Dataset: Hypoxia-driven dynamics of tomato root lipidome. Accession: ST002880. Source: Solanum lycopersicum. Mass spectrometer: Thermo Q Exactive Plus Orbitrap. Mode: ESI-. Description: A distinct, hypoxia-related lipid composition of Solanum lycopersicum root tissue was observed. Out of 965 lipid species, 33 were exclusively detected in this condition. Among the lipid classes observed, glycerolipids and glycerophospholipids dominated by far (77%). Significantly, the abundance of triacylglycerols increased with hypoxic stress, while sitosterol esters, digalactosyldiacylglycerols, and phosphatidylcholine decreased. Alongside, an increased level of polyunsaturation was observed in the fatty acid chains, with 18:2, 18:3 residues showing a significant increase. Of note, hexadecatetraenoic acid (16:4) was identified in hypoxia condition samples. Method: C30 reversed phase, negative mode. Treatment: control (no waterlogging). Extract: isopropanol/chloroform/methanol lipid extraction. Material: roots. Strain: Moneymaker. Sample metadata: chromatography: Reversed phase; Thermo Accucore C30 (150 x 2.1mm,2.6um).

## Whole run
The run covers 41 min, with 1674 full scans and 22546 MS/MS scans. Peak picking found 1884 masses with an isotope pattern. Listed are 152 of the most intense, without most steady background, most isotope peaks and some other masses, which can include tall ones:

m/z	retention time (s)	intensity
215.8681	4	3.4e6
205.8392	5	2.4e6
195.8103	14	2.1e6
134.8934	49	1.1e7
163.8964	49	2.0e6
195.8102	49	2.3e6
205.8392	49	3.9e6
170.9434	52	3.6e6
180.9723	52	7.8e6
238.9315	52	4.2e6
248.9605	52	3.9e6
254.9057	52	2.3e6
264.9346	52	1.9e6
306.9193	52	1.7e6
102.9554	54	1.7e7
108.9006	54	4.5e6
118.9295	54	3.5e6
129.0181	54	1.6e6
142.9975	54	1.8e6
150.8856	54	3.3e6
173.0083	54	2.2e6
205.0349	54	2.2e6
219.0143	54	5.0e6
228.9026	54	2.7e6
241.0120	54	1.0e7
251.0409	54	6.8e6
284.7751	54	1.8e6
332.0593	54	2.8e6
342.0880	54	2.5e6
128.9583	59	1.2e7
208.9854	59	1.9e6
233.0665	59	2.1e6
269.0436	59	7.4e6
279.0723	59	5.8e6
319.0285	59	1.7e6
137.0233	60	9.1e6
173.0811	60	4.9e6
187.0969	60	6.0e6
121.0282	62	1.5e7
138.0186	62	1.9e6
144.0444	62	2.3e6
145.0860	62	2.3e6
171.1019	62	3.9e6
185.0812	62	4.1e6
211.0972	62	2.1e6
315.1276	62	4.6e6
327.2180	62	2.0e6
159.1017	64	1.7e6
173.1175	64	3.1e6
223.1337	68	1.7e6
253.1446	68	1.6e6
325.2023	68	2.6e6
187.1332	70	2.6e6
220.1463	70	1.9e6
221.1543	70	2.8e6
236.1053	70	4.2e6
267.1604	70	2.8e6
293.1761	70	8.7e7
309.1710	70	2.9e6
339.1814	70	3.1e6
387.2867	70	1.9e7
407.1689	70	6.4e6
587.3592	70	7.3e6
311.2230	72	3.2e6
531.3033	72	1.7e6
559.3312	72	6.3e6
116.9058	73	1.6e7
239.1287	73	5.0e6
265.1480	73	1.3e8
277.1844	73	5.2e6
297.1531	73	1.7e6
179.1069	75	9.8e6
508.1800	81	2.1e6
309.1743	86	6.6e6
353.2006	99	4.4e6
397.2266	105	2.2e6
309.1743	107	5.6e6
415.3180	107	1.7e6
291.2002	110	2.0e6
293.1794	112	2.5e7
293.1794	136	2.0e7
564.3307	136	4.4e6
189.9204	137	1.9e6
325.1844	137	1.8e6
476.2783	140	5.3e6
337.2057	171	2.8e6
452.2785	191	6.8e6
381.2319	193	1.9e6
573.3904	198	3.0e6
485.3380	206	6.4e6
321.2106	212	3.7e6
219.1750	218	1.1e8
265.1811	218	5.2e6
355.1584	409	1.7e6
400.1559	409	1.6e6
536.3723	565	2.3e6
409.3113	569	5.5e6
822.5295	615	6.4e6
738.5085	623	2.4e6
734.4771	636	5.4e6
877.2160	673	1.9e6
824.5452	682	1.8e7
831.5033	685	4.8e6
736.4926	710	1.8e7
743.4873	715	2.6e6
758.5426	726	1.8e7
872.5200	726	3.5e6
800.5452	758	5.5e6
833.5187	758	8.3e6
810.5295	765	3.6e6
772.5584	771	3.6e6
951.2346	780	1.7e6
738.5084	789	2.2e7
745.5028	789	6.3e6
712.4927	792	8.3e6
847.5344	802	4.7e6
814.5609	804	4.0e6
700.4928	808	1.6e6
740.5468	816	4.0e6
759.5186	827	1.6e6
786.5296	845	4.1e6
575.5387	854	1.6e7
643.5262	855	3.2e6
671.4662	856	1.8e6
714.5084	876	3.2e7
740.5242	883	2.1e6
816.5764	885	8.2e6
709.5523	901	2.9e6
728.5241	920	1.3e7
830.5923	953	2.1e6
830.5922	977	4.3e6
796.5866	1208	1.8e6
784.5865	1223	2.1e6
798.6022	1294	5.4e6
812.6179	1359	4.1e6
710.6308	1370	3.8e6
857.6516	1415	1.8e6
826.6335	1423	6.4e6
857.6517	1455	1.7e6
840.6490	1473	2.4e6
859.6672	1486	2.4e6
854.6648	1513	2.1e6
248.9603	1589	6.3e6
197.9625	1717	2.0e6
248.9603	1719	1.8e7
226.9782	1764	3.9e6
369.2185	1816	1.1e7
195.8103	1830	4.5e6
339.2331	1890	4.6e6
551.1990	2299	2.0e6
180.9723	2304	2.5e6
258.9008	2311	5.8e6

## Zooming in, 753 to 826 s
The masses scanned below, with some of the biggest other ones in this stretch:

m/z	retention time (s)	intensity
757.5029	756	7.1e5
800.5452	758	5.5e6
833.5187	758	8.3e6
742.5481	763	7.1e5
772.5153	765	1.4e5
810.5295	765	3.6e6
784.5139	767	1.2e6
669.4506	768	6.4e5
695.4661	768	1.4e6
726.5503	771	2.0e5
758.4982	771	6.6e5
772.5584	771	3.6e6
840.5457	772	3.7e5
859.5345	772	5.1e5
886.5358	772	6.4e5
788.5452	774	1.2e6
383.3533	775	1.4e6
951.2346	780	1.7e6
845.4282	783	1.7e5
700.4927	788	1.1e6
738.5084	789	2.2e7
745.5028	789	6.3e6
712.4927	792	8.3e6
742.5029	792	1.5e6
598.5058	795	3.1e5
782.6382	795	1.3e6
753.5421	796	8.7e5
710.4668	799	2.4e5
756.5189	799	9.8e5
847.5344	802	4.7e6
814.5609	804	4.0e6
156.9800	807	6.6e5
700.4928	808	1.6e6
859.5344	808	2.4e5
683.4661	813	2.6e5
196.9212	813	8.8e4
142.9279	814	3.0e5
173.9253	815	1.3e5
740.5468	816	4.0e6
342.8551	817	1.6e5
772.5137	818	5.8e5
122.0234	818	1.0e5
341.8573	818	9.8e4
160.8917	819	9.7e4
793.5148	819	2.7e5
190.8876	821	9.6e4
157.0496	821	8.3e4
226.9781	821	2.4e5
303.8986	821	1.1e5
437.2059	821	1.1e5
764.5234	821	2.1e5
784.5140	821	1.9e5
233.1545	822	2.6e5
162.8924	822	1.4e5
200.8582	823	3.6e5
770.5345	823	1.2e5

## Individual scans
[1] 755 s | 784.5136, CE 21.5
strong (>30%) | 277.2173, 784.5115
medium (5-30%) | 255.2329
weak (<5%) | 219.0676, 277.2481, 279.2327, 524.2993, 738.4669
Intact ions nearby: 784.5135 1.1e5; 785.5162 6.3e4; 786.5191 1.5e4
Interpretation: Likely the lipid PS 36:3 (C42H76NO10P, [M-H]-). (p = 0.84).
Peak formulas, by exact mass: 255.2329 C16H31O2- | 277.2173 C18H29O2- | 279.2327 C18H31O2- | 784.5115 C42H75NO10P- (precursor)

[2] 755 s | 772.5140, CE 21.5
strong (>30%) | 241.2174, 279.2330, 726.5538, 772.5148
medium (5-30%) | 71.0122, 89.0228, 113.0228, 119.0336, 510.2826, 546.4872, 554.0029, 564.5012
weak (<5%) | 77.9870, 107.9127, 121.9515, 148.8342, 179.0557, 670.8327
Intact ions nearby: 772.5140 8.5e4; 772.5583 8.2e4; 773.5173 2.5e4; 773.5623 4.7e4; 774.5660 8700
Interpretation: Ion C41H75NO10P-, likely [M-H]- of C41H76NO10P; structure open. (p = 0.93). Likely class: Glycerophospholipids. This scan alone may not settle the call.
Peak formulas, by exact mass: 179.0557 C6H11O6- | 241.2174 C15H29O2- | 279.2330 C18H31O2- | 510.2826 C23H45NO9P- | 564.5012 C35H66NO4- | 772.5148 C41H75NO10P- (precursor)

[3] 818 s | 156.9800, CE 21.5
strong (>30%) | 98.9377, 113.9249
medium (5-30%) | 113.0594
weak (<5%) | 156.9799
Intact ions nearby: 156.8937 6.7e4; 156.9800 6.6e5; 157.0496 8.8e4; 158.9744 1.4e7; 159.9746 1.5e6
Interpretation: Likely inorganic or metal-containing ion. (p = 0.80)

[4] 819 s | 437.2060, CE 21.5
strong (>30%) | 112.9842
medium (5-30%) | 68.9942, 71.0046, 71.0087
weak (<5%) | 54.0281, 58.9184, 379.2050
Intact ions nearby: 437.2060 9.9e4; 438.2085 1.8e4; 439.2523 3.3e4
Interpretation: Tentative composition C23H30N2NaO5-. Another ion of the same compound would help confirm this.

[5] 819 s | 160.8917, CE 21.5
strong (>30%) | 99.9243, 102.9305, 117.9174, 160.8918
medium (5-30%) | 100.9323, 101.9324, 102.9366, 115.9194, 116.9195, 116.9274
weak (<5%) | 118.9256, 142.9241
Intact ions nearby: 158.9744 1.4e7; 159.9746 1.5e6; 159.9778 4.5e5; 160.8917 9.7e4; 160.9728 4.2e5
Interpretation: Likely inorganic or metal-containing ion. (p = 0.80) The spectrum may be mixed.

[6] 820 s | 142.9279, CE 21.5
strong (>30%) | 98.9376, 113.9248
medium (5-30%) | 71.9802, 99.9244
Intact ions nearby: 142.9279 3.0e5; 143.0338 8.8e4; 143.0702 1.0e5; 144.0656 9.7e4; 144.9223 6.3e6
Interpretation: Likely inorganic or metal-containing ion. (p = 0.80)

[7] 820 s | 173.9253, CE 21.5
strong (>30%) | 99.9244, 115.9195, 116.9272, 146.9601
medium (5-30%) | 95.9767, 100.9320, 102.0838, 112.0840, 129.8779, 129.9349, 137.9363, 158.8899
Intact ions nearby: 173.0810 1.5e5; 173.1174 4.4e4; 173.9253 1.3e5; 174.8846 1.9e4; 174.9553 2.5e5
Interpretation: Likely inorganic or metal-containing ion. (p = 0.80)

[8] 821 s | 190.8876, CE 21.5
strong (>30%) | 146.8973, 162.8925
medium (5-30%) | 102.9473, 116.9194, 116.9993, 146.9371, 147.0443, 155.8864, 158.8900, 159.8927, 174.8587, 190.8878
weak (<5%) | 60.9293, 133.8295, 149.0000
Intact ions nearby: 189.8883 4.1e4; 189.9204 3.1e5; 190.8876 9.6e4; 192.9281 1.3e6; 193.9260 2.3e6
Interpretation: Likely inorganic or metal-containing ion. (p = 0.80) The spectrum may be mixed.

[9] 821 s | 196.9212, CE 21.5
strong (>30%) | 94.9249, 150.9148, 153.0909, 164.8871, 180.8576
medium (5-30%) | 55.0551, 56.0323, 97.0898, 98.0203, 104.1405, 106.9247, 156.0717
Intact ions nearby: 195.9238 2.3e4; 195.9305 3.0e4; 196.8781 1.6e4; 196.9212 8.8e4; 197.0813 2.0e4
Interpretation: Likely inorganic or metal-containing ion. (p = 0.80)

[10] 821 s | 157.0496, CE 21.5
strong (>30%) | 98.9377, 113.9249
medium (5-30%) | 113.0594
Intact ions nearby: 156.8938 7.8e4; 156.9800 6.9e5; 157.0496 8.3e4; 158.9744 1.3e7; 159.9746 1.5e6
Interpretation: Likely inorganic or metal-containing ion. (p = 0.80) The spectrum may be mixed.

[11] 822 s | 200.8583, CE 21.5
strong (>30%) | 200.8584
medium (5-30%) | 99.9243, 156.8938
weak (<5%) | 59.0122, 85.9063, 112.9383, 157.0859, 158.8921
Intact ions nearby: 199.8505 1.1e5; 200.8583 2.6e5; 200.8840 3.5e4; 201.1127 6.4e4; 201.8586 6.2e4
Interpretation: Likely inorganic or metal-containing ion. (p = 0.80)

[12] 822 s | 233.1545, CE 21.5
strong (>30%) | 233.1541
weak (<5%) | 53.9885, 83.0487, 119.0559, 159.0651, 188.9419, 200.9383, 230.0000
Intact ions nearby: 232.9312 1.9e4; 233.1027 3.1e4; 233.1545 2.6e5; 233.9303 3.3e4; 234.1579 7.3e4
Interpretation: Tentative composition C15H21O2-. This scan alone may not settle the call.

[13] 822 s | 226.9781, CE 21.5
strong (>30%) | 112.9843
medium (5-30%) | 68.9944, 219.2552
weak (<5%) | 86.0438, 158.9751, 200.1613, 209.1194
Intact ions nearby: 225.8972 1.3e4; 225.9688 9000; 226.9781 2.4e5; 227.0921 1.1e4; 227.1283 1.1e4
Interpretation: Likely inorganic or metal-containing ion. This scan alone may not settle the call. (p = 0.78)

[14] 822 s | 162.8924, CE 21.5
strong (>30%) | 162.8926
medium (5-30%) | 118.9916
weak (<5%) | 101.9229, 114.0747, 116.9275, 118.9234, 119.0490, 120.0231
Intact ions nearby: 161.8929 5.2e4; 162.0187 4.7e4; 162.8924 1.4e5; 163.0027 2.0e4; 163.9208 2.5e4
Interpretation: Likely inorganic or metal-containing ion. This scan alone may not settle the call. (p = 0.78)

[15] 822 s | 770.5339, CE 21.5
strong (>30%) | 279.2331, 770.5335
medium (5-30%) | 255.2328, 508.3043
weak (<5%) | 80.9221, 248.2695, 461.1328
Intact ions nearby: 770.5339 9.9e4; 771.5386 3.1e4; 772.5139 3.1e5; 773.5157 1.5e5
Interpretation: Likely the lipid PS O-36:3 (C42H78NO9P, [M-H]-). (p = 0.72).
Peak formulas, by exact mass: 255.2328 C16H31O2- | 279.2331 C18H31O2- | 508.3043 C24H47NO8P- | 770.5335 C42H77NO9P- (precursor)

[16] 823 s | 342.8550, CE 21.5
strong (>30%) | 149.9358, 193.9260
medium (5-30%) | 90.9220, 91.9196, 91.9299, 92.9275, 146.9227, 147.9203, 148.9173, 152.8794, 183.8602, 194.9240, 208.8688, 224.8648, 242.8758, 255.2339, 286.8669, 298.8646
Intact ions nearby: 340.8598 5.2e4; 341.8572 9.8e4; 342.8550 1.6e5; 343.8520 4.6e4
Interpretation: Likely inorganic or metal-containing ion. (p = 0.80)

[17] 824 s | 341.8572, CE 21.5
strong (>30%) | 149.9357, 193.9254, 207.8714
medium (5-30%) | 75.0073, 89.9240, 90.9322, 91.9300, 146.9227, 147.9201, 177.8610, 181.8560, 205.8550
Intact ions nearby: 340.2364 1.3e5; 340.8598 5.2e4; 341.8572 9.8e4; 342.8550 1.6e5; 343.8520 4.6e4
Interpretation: Likely inorganic or metal-containing ion. (p = 0.80)

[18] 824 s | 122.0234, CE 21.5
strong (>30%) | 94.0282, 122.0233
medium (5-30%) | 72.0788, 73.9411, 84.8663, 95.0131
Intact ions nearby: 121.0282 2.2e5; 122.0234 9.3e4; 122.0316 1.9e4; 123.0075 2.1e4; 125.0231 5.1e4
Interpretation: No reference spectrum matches. No formula scored well. Neutral losses: HCN to 95.0131, CO to 94.0282.

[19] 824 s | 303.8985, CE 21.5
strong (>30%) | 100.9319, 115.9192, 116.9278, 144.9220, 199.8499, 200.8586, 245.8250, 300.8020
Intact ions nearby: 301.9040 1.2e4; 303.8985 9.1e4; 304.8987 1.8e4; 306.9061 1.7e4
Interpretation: Likely inorganic or metal-containing ion. (p = 0.80)

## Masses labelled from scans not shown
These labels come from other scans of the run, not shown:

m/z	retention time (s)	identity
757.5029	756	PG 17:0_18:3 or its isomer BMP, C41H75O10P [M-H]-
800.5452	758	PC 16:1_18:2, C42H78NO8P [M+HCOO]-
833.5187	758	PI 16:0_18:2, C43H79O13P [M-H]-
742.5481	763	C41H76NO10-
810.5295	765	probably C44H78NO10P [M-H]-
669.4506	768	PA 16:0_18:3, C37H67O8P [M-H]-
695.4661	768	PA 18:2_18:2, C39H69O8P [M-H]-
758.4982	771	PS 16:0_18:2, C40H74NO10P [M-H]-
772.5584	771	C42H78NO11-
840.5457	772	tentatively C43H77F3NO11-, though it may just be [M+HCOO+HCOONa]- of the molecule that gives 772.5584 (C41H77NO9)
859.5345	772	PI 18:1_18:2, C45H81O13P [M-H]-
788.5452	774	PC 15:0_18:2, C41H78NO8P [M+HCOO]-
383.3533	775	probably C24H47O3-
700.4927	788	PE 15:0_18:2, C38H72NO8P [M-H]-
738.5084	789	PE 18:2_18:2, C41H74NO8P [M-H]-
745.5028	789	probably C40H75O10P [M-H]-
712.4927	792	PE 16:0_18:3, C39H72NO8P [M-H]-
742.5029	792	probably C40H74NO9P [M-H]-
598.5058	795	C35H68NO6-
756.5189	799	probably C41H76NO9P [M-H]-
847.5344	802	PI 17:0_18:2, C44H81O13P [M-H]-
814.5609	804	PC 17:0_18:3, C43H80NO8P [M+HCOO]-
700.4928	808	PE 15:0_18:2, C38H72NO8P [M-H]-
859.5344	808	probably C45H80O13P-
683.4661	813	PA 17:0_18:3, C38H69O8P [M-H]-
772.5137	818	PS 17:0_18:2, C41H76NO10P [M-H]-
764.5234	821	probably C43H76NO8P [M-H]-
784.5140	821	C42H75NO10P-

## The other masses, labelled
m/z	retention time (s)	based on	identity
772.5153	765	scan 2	probably C41H76NO10P [M-H]-
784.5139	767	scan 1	likely PS 36:3, C42H76NO10P [M-H]-
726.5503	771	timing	probably [M-H]- of the molecule that gives 772.5584 (C41H77NO9)
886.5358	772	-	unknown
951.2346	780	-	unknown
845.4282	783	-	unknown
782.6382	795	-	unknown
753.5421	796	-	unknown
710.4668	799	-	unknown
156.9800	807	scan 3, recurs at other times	probably an inorganic or metal-containing ion (perhaps background, or a peak's tail)
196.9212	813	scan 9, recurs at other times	probably an inorganic or metal-containing ion (perhaps background, or a peak's tail)
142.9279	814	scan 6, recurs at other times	probably an inorganic or metal-containing ion (perhaps background, or a peak's tail)
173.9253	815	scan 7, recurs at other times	probably an inorganic or metal-containing ion (perhaps background, or a peak's tail)
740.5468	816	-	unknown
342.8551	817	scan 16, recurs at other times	probably an inorganic or metal-containing ion (perhaps background, or a peak's tail)
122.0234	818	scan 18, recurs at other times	unknown (perhaps background, or a peak's tail)
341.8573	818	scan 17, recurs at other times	probably an inorganic or metal-containing ion (perhaps background, or a peak's tail)
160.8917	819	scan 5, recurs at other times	probably an inorganic or metal-containing ion (perhaps background, or a peak's tail)
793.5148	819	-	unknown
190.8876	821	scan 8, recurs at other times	probably an inorganic or metal-containing ion (perhaps background, or a peak's tail)
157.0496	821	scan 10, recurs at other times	probably an inorganic or metal-containing ion (perhaps background, or a peak's tail)
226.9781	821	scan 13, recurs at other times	probably an inorganic or metal-containing ion (perhaps background, or a peak's tail)
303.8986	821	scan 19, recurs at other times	probably an inorganic or metal-containing ion (perhaps background, or a peak's tail)
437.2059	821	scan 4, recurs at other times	tentatively C23H30N2NaO5- (perhaps background, or a peak's tail)
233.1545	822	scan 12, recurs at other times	tentatively C15H21O2- (perhaps background, or a peak's tail)
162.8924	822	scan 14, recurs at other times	probably an inorganic or metal-containing ion (perhaps background, or a peak's tail)
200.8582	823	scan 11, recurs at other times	probably an inorganic or metal-containing ion (perhaps background, or a peak's tail)
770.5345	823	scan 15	likely PS O-36:3, C42H78NO9P [M-H]-

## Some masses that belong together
- At 771 s, 2 masses probably come from one molecule, C41H77NO9: 772.5584 [M+HCOO]- and 726.5503 [M-H]-.